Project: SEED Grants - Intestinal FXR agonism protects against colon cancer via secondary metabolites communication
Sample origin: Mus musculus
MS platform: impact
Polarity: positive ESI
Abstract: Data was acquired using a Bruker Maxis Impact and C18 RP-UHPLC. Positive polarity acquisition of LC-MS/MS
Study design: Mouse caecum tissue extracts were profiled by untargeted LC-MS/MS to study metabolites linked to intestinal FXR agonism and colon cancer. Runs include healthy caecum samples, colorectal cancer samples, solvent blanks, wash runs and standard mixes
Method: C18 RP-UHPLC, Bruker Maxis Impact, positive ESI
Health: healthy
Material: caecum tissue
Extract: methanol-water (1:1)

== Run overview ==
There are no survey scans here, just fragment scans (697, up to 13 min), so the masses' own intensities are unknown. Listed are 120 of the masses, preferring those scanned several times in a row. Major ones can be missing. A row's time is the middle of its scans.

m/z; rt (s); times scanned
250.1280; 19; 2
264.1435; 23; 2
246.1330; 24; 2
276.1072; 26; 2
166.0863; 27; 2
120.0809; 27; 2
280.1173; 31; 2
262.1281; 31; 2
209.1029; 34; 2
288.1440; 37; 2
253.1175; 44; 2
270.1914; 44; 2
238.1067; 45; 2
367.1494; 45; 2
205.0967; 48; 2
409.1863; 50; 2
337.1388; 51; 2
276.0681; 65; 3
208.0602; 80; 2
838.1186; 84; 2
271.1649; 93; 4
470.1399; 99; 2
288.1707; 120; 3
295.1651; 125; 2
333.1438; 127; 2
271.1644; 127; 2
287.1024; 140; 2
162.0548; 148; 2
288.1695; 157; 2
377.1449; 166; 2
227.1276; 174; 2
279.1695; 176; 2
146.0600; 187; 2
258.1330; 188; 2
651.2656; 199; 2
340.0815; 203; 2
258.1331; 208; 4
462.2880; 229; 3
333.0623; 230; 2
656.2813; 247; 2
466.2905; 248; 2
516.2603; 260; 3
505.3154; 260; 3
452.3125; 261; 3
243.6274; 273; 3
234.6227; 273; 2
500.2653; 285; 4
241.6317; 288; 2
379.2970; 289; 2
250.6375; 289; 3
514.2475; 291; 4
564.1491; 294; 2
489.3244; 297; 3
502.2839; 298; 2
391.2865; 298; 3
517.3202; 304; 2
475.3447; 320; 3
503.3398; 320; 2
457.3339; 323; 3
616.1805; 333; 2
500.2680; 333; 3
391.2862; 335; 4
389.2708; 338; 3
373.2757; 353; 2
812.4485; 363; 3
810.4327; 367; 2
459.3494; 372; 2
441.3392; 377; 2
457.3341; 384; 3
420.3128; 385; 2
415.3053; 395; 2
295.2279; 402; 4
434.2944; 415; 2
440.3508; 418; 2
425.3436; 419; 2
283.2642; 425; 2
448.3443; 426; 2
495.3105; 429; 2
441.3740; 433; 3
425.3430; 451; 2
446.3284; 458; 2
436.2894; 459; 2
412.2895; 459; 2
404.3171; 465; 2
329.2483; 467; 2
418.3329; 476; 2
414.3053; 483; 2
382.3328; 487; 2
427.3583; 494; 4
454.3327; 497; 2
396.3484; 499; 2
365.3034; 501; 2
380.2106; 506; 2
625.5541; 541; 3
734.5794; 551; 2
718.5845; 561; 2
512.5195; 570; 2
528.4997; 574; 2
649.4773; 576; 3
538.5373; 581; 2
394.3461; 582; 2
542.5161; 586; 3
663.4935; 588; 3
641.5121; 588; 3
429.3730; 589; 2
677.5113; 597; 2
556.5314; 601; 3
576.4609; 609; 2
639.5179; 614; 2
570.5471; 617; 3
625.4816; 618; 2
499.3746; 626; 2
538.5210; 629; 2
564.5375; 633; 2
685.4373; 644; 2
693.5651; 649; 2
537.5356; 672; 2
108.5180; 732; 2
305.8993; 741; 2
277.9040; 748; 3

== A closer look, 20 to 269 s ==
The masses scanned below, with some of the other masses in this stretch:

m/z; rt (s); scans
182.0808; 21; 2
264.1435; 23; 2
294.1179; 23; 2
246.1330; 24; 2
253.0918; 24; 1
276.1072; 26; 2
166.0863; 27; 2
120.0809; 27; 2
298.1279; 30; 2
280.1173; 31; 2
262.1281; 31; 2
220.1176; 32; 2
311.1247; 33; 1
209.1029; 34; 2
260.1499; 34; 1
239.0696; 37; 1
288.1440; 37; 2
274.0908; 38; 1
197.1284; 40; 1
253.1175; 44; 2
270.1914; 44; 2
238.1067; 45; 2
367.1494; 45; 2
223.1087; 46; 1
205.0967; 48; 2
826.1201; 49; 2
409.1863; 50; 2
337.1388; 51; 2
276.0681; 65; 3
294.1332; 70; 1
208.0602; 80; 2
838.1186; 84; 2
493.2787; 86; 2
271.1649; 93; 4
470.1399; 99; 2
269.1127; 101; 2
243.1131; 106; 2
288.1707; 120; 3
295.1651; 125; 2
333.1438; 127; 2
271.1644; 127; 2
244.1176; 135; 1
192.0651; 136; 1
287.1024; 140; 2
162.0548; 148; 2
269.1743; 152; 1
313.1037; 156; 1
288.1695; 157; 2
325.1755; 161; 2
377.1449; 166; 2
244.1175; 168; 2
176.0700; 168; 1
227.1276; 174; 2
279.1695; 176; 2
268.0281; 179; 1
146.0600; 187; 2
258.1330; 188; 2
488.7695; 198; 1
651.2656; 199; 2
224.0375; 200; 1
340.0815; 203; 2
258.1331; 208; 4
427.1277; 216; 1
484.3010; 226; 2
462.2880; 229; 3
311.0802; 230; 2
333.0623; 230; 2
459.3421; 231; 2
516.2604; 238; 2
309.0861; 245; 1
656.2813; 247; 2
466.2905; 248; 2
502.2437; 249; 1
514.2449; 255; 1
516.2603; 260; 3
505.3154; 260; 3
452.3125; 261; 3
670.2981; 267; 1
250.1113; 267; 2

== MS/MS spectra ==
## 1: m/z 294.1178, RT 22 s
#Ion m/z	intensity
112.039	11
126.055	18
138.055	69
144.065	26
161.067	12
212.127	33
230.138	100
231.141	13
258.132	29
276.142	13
Composition C11H20NO8+; not identified further.

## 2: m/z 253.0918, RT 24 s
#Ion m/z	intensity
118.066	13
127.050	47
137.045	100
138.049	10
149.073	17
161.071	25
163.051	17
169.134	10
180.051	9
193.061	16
Tentative composition C10H13N4O4+. This scan alone may not settle the call. Confidence 0.57.
Peak assignments:
  m/z 193.061 C9H9N2O3+
  m/z 163.051 C8H7N2O2+
  m/z 161.071 C9H9N2O+
  m/z 137.045 C5H5N4O+
  m/z 127.050 C5H7N2O2+
  m/z 118.066 C8H8N+
Structure candidates for C10H12N4O4 [M+H]+, most likely first:
  Deoxyinosine, O=c1[nH]cnc2c1ncn2C1CC(O)C(CO)O1 (0.15)
  O=c1[nH]cnc2c1ncn2C1OC(CO)CC1O (0.05)
  not listed (0.80)

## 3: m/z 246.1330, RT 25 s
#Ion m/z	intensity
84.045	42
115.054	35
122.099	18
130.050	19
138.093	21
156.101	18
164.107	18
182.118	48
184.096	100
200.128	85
Tentative composition C11H20NO5+. Confidence 0.52. Class: Carboxylic acids and derivatives.
Peak assignments:
  m/z 200.128 C10H18NO3+
  m/z 184.096 C9H14NO3+
  m/z 182.118 C10H16NO2+
  m/z 164.107 C10H14NO+
  m/z 156.101 C8H14NO2+
  m/z 138.093 C8H12NO+
  m/z 130.050 C5H8NO3+
  m/z 115.054 C9H7+
  m/z 84.045 C4H6NO+

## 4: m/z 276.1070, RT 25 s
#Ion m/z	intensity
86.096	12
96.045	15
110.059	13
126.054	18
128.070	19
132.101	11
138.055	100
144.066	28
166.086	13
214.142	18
Tentative composition C11H18NO7+. Confidence 0.66.
Peak assignments:
  m/z 166.086 C9H12NO2+
  m/z 144.066 C6H10NO3+
  m/z 138.055 C7H8NO2+
  m/z 132.101 C6H14NO2+
  m/z 128.070 C6H10NO2+
  m/z 126.054 C6H8NO2+
  m/z 110.059 C6H8NO+
  m/z 96.045 C5H6NO+
  m/z 86.096 C5H12N+

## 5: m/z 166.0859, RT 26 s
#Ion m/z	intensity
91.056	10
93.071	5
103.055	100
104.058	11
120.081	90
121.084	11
Tentatively Phenylalanine, NC(Cc1ccccc1)C(=O)O (C9H11NO2, [M+H]+). Confidence 0.67.
Peak assignments:
  m/z 120.081 C8H10N+
  m/z 103.055 C8H7+
  m/z 93.071 C7H9+
  m/z 91.056 C7H7+
Structure candidates for C9H11NO2 [M+H]+, most likely first:
  Phenylalanine, NC(Cc1ccccc1)C(=O)O (0.67)
  not listed (0.33)

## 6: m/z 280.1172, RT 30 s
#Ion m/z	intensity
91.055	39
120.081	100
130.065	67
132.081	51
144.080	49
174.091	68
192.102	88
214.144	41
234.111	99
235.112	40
C14H18NO5+; most likely C14H17NO5 as [M+H]+. No structure assigned. Confidence 0.78. Class: Carboxylic acids and derivatives.
Peak assignments:
  m/z 234.111 C13H16NO3+
  m/z 192.102 C11H14NO2+
  m/z 174.091 C11H12NO+
  m/z 144.080 C10H10N+
  m/z 132.081 C9H10N+
  m/z 130.065 C9H8N+
  m/z 120.081 C8H10N+
  m/z 91.055 C7H7+

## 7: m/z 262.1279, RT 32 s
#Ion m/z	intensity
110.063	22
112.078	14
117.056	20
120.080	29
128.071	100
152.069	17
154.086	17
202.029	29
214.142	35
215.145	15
Tentative composition C11H20NO6+. This scan alone may not settle the call. Confidence 0.78.
Peak assignments:
  m/z 154.086 C8H12NO2+
  m/z 128.071 C6H10NO2+
  m/z 120.080 C8H10N+
  m/z 117.056 C5H9O3+
Structure candidates for C11H21NO7 [M+H-H2O]+, most likely first:
  COC1OC(C)C(NC(=O)C(O)CCO)C(O)C1O (0.11)
  not listed (0.89)

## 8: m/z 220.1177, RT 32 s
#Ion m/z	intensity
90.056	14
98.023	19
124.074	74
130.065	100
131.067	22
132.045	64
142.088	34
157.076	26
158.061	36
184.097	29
[M+H]+ of C9H17NO5, probably pantothenic acid, CC(C)(CO)C(O)C(=O)NCCC(=O)O. Confidence 0.77.
Peak assignments:
  m/z 184.097 C9H14NO3+
  m/z 142.088 C7H12NO2+
  m/z 132.045 C8H6NO+
  m/z 130.065 C9H8N+
  m/z 98.023 C4H4NO2+
  m/z 90.056 C3H8NO2+
Structure candidates for C9H17NO5 [M+H]+, most likely first:
  pantothenic acid, CC(C)(CO)C(O)C(=O)NCCC(=O)O (0.77)
  3-[(3,5-dihydroxy-3-methylpentanoyl)amino]propanoic acid, CC(O)(CCO)CC(=O)NCCC(=O)O (0.03)
  not listed (0.20)

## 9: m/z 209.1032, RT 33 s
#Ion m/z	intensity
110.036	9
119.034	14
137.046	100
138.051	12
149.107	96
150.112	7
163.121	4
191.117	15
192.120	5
C9H13N4O2+; most likely C9H12N4O2 as [M+H]+. No structure assigned.

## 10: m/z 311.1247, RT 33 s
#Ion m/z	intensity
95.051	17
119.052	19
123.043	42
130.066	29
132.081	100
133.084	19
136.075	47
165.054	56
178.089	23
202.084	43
Likely Glutamyltyrosine, NC(CCC(=O)NC(Cc1ccc(O)cc1)C(=O)O)C(=O)O or a close isomer (C14H18N2O6, [M+H]+). Confidence 0.76. Class: Carboxylic acids and derivatives.
Peak assignments:
  m/z 165.054 C9H9O3+
  m/z 136.075 C8H10NO+
  m/z 132.081 C9H10N+
  m/z 130.066 C9H8N+
Structure candidates for C14H18N2O6 [M+H]+, most likely first:
  Glutamyltyrosine, NC(CCC(=O)NC(Cc1ccc(O)cc1)C(=O)O)C(=O)O (0.47)
  alpha-Glutamyl-Tyrosine, NC(CCC(=O)O)C(=O)NC(Cc1ccc(O)cc1)C(=O)O (0.07)
  not listed (0.46)

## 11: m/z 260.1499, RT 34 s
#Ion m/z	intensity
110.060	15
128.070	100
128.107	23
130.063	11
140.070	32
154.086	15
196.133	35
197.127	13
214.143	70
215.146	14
C12H22NO5+; most likely C12H21NO5 as [M+H]+. No structure assigned. Confidence 0.92. Class: Carboxylic acids and derivatives.
Peak assignments:
  m/z 214.143 C11H20NO3+
  m/z 196.133 C11H18NO2+
  m/z 154.086 C8H12NO2+
  m/z 140.070 C7H10NO2+
  m/z 128.107 C7H14NO+
  m/z 128.070 C6H10NO2+
  m/z 110.060 C6H8NO+
Structure candidates for C12H21NO5 [M+H]+, most likely first:
  CC(=O)C(CCC(=O)O)NC(CC(C)C)C(=O)O (in silico) (0.17)
  not listed (0.83)

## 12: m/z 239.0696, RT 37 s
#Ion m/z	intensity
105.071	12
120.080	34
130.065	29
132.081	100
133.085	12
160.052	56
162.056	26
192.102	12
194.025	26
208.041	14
Low-mass fragments fit 105.071 C8H9+. Tentative formulas, best first: C10H12ClN4O+, score 0.48.

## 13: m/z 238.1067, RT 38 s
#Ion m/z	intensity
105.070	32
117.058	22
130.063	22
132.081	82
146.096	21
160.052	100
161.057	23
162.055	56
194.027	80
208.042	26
Tentative composition C12H16NO4+. This scan alone may not settle the call. Confidence 0.75.
Peak assignments:
  m/z 162.055 C9H8NO2+
  m/z 146.096 C10H12N+
  m/z 132.081 C9H10N+
  m/z 105.070 C8H9+

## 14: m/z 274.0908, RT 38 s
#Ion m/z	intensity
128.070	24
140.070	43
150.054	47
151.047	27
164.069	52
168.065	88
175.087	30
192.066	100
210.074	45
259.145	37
Tentative composition C11H16NO7+. This scan alone may not settle the call. Confidence 0.54.
Peak assignments:
  m/z 192.066 C10H10NO3+
  m/z 168.065 C8H10NO3+
  m/z 150.054 C8H8NO2+
  m/z 140.070 C7H10NO2+
  m/z 128.070 C6H10NO2+

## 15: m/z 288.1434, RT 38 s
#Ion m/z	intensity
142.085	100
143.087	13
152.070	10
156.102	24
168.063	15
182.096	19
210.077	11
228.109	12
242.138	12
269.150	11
Tentative composition C13H22NO6+. This scan alone may not settle the call.

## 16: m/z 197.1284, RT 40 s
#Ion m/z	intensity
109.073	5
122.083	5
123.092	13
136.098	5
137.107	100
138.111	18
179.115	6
Tentative composition C10H17N2O2+. This scan alone may not settle the call. Confidence 0.62.
Peak assignments:
  m/z 137.107 C8H13N2+
  m/z 123.092 C7H11N2+

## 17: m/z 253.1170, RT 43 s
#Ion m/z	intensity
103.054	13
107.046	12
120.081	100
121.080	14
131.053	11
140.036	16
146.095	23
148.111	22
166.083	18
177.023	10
C12H17N2O4+; most likely C12H16N2O4 as [M+H]+. No structure assigned. This scan alone may not settle the call. Confidence 0.80.
Peak assignments:
  m/z 148.111 C10H14N+
  m/z 140.036 C6H6NO3+
  m/z 120.081 C8H10N+
  m/z 107.046 C2H7N2O3+
  m/z 103.054 C8H7+

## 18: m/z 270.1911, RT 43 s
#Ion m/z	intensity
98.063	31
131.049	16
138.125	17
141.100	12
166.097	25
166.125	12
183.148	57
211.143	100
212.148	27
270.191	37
Tentative composition C12H24N5O2+. This scan alone may not settle the call. Confidence 0.66.
Peak assignments:
  m/z 270.191 C12H24N5O2+ (precursor)
  m/z 166.097 C8H12N3O+
  m/z 131.049 C9H7O+
Structure candidates for C12H23N5O2 [M+H]+, most likely first:
  cyclo(L-Leu-Arg), CC(C)CC1NC(=O)C(CCCNC(=N)N)NC1=O (0.25)
  CCC(C)C1NC(=O)C(CCCNC(=N)N)NC1=O (in silico) (0.03)
  not listed (0.72)

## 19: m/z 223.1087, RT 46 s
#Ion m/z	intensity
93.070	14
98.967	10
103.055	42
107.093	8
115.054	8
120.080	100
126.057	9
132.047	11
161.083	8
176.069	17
Tentative composition C11H15N2O3+. Confidence 0.56. Class: Carboxylic acids and derivatives.
Peak assignments:
  m/z 120.080 C8H10N+
  m/z 115.054 C9H7+
  m/z 103.055 C8H7+
  m/z 93.070 C7H9+

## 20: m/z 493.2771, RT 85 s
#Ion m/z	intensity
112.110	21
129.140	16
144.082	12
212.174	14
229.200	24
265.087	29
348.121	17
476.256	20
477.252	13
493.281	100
Low-mass fragments fit 144.082 C10H10N+, 129.140 C7H17N2+.

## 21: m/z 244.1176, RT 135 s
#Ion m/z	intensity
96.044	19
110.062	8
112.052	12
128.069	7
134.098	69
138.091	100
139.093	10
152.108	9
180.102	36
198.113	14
C11H18NO5+; most likely C11H17NO5 as [M+H]+. No structure assigned. Confidence 0.86.
Peak assignments:
  m/z 198.113 C10H16NO3+
  m/z 180.102 C10H14NO2+
  m/z 152.108 C9H14NO+
  m/z 138.091 C8H12NO+
  m/z 134.098 C9H12N+
  m/z 96.044 C5H6NO+

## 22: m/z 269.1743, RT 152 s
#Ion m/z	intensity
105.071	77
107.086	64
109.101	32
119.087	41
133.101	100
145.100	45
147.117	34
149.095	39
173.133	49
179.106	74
Composition C15H25O4+; not identified further. Confidence 1.00. Class: Prenol lipids.
Peak assignments:
  m/z 179.106 C11H15O2+
  m/z 173.133 C13H17+
  m/z 149.095 C10H13O+
  m/z 147.117 C11H15+
  m/z 133.101 C10H13+
  m/z 119.087 C9H11+
  m/z 109.101 C8H13+
  m/z 107.086 C8H11+
  m/z 105.071 C8H9+
Structure candidates for C15H24O4 [M+H]+, most likely first:
  Deoxydihydro-artemisinin, CC1CCC2C(C)C(O)OC3OC4(C)CCC1C32O4 (0.06)
  CC1CCC2C(C)COC3OC4(C)CCC1C32OO4 (0.04)
  not listed (0.90)

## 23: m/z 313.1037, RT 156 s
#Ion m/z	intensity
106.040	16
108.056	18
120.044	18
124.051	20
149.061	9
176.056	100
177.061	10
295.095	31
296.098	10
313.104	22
C14H12N6O3, seen as [M+H]+; assigned to Pteroic acid, Nc1nc(O)c2nc(CNc3ccc(C(=O)O)cc3)cnc2n1. Confidence 0.97. Class: Pteridines and derivatives.
Peak assignments:
  m/z 313.104 C14H13N6O3+ (precursor)
  m/z 295.095 C14H11N6O2+
  m/z 176.056 C7H6N5O+
  m/z 149.061 C9H9O2+
  m/z 124.051 C5H6N3O+
  m/z 120.044 C7H6NO+
  m/z 108.056 C5H6N3+
  m/z 106.040 C5H4N3+
Structure candidates for C14H12N6O3 [M+H]+, most likely first:
  Pteroic acid, Nc1nc(O)c2nc(CNc3ccc(C(=O)O)cc3)cnc2n1 (0.97)
  not listed (0.03)

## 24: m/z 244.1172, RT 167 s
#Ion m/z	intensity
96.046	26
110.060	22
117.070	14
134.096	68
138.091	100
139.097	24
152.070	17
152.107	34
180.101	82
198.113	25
C11H18NO5+; most likely C11H17NO5 as [M+H]+. No structure assigned. Confidence 0.83.
Peak assignments:
  m/z 198.113 C10H16NO3+
  m/z 152.107 C9H14NO+
  m/z 152.070 C8H10NO2+
  m/z 138.091 C8H12NO+
  m/z 134.096 C9H12N+
  m/z 117.070 C9H9+
  m/z 110.060 C6H8NO+

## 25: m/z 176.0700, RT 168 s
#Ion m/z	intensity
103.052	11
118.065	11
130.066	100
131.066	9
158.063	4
C10H10NO2+; most likely C10H9NO2 as [M+H]+. No structure assigned. Confidence 0.98. Class: Indoles and derivatives.
Peak assignments:
  m/z 130.066 C9H8N+
  m/z 118.065 C8H8N+
Structure candidates for C10H9NO2 [M+H]+, most likely first:
  Indole-3-acetic acid, O=C(O)Cc1c[nH]c2ccccc12 (0.37)
  not listed (0.63)

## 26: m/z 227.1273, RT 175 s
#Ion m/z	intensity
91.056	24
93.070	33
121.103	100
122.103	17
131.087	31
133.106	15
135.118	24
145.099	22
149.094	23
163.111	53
C12H19O4+; most likely C12H18O4 as [M+H]+. No structure assigned. Confidence 0.87.
Peak assignments:
  m/z 163.111 C11H15O+
  m/z 135.118 C10H15+
  m/z 131.087 C10H11+
  m/z 121.103 C9H13+
  m/z 93.070 C7H9+
  m/z 91.056 C7H7+
Structure candidates for C12H18O4 [M+H]+, most likely first:
  12-hydroxyjasmonic acid, O=C(O)CC1CCC(=O)C1CC=CCCO (0.15)
  5-[4-(5-oxooxolan-2-yl)butyl]oxolan-2-one, O=C1CCC(CCCCC2CCC(=O)O2)O1 (0.10)
  3-(2-oxo-1-oxaspiro[4.5]decan-4-yl)propanoic acid, O=C(O)CCC1CC(=O)OC12CCCCC2 (0.03)
  not listed (0.72)

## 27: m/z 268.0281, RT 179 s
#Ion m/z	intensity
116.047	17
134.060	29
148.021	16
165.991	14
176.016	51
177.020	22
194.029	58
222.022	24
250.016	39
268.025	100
Tentative composition C11H10NO5S+. Confidence 0.88.
Peak assignments:
  m/z 268.025 C11H10NO5S+ (precursor)
  m/z 250.016 C11H8NO4S+
  m/z 222.022 C10H8NO3S+
  m/z 194.029 C9H8NO2S+
  m/z 176.016 C9H6NOS+
  m/z 148.021 C8H6NS+
  m/z 134.060 C8H8NO+

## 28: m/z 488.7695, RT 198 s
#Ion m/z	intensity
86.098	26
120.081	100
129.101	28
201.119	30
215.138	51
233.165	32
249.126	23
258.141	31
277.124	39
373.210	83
Low-mass fragments fit 86.098 C5H12N+. Often a marker: 86.098 (leucine or isoleucine immonium); isomers are possible.

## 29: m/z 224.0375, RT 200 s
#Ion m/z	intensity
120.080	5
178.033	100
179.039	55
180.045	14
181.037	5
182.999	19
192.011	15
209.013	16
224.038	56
C10H10NO3S+; most likely C10H9NO3S as [M+H]+. No structure assigned. Confidence 0.96.
Peak assignments:
  m/z 224.038 C10H10NO3S+ (precursor)
  m/z 192.011 C9H6NO2S+
  m/z 178.033 C9H8NOS+
  m/z 120.080 C8H10N+

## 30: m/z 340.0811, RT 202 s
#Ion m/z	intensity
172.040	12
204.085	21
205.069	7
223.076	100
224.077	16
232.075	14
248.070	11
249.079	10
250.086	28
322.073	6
C18H14NO6+; most likely C18H13NO6 as [M+H]+. No structure assigned. Confidence 0.92.
Peak assignments:
  m/z 322.073 C18H12NO5+
  m/z 250.086 C16H12NO2+
  m/z 248.070 C16H10NO2+
  m/z 232.075 C16H10NO+
  m/z 223.076 C15H11O2+
  m/z 172.040 C10H6NO2+
Structure candidates for C18H13NO6 [M+H]+, most likely first:
  3,4-bis(4-hydroxyphenyl)-1H-pyrrole-2,5-dicarboxylic acid, O=C(O)c1[nH]c(C(=O)O)c(-c2ccc(O)cc2)c1-c1ccc(O)cc1 (0.38)
  3,4-bis(3-hydroxyphenyl)-1H-pyrrole-2,5-dicarboxylic acid, O=C(O)c1[nH]c(C(=O)O)c(-c2cccc(O)c2)c1-c1cccc(O)c1 (0.12)
  O=C(O)c1ccc2nc(C(=O)O)cc(Cc3ccc(O)c(O)c3)c2c1 (0.11)
  O=C(O)c1cc2cc(O)c(O)cc2c(Cc2ccc3c(c2)OCO3)n1 (0.04)
  O=C(O)c1ccc2c(c1)C(=O)N(C(Cc1ccccc1)C(=O)O)C2=O (0.03)
  not listed (0.32)

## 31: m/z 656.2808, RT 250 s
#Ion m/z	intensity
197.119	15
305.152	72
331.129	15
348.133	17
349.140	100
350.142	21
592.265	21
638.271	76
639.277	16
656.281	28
Losses from the precursor: H2O to 638.271, CH2O2 + H2O to 592.265. Tentative formulas, best first: C33H42N3O11+, score 0.11.

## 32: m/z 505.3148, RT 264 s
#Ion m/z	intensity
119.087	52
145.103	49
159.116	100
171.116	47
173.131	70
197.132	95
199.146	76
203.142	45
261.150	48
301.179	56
Composition C29H45O7+; not identified further. Confidence 0.99.
Peak assignments:
  m/z 301.179 C19H25O3+
  m/z 261.150 C16H21O3+
  m/z 203.142 C14H19O+
  m/z 197.132 C15H17+
  m/z 173.131 C13H17+
  m/z 171.116 C13H15+
  m/z 159.116 C12H15+
  m/z 145.103 C11H13+
  m/z 119.087 C9H11+
Structure candidates for C29H44O7 [M+H]+, most likely first:
  COC(=O)CCC(C)C1CCC2C3C(OC(C)=O)CC4CC(OC(C)=O)CCC4(C)C3CC(=O)C12C (0.05)
  COC(=O)CCC(C)C1CCC2C3C(OC(C)=O)CC4C(OC(C)=O)C(=O)CCC4(C)C3CCC12C (0.04)
  COC(=O)CCC(C)C1CCC2C3CCC4CC(OC(C)=O)CCC4(C)C3C(=O)C(OC(C)=O)C12C (0.04)
  not listed (0.87)

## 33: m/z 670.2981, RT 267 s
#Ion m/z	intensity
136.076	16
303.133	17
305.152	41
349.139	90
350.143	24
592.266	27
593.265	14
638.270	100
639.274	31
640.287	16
Losses from the precursor: CH2O to 640.287, CH4O to 638.270.

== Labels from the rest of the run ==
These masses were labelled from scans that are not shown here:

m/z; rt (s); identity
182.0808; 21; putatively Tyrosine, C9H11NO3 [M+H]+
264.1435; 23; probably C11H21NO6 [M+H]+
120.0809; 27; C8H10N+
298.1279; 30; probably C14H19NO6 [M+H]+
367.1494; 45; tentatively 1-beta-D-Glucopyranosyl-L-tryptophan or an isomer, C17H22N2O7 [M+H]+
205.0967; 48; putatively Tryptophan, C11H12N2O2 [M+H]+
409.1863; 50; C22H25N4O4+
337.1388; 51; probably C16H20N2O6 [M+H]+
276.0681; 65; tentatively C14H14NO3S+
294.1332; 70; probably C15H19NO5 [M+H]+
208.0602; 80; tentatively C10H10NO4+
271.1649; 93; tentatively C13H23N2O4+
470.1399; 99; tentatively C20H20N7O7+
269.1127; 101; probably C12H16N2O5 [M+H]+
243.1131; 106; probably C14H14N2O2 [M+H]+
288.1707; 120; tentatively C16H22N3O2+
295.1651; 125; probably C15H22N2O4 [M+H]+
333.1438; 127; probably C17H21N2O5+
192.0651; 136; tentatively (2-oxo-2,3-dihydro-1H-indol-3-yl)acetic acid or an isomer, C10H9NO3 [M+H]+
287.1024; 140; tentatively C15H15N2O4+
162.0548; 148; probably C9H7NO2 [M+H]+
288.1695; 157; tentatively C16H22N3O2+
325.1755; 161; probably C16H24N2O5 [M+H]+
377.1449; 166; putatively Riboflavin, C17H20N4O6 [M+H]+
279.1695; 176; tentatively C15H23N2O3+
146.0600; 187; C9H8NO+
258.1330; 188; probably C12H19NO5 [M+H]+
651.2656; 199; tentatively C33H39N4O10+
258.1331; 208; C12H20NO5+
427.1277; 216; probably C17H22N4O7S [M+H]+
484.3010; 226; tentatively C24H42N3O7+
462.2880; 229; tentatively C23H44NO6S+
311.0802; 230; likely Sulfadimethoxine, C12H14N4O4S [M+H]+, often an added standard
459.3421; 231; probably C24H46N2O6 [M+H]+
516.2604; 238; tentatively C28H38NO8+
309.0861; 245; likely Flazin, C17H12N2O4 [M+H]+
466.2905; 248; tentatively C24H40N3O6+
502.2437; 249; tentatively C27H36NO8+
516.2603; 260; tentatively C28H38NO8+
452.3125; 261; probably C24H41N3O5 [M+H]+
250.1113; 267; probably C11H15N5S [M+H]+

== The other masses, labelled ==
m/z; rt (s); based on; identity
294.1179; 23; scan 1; probably C11H20NO8+
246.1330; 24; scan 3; tentatively C11H20NO5+
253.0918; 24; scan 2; tentatively C10H13N4O4+
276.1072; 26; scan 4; tentatively C11H18NO7+
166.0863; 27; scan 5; tentatively Phenylalanine, C9H11NO2 [M+H]+
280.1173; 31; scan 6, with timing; probably [M+H-H2O]+ of the molecule that gives 298.1279 (C14H19NO6)
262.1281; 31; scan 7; tentatively C11H20NO6+
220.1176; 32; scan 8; likely pantothenic acid, C9H17NO5 [M+H]+
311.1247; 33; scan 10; likely Glutamyltyrosine or an isomer, C14H18N2O6 [M+H]+
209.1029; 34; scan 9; probably C9H12N4O2 [M+H]+
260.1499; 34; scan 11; probably C12H21NO5 [M+H]+
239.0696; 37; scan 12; unlabelled
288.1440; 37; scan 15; tentatively C13H22NO6+
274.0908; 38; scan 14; tentatively C11H16NO7+
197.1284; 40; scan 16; tentatively C10H17N2O2+
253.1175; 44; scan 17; probably C12H16N2O4 [M+H]+
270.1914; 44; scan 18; tentatively C12H24N5O2+
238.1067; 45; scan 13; tentatively C12H16NO4+
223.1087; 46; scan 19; tentatively C11H15N2O3+
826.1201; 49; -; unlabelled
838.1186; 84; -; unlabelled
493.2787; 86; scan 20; unlabelled
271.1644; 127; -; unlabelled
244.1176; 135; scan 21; probably C11H17NO5 [M+H]+
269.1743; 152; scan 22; C15H25O4+
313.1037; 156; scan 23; Pteroic acid, C14H12N6O3 [M+H]+
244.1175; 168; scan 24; probably C11H17NO5 [M+H]+
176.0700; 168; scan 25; probably C10H9NO2 [M+H]+
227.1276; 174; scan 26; probably C12H18O4 [M+H]+
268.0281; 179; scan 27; tentatively C11H10NO5S+
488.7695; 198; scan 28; unlabelled
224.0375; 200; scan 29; probably C10H9NO3S [M+H]+
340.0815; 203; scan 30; probably C18H13NO6 [M+H]+
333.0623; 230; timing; probably [M+Na]+ of the molecule that gives 311.0802 (likely Sulfadimethoxine), often an added standard
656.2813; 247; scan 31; unlabelled
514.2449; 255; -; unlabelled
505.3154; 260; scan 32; C29H45O7+
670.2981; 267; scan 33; unlabelled

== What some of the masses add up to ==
- At 30 s, 2 masses probably come from one molecule, C14H19NO6: 298.1279 [M+H]+ and 280.1173 [M+H-H2O]+.
- At 230 s, 2 masses probably come from one molecule, likely Sulfadimethoxine (C12H14N4O4S), often an added standard: 311.0802 [M+H]+ and 333.0623 [M+Na]+.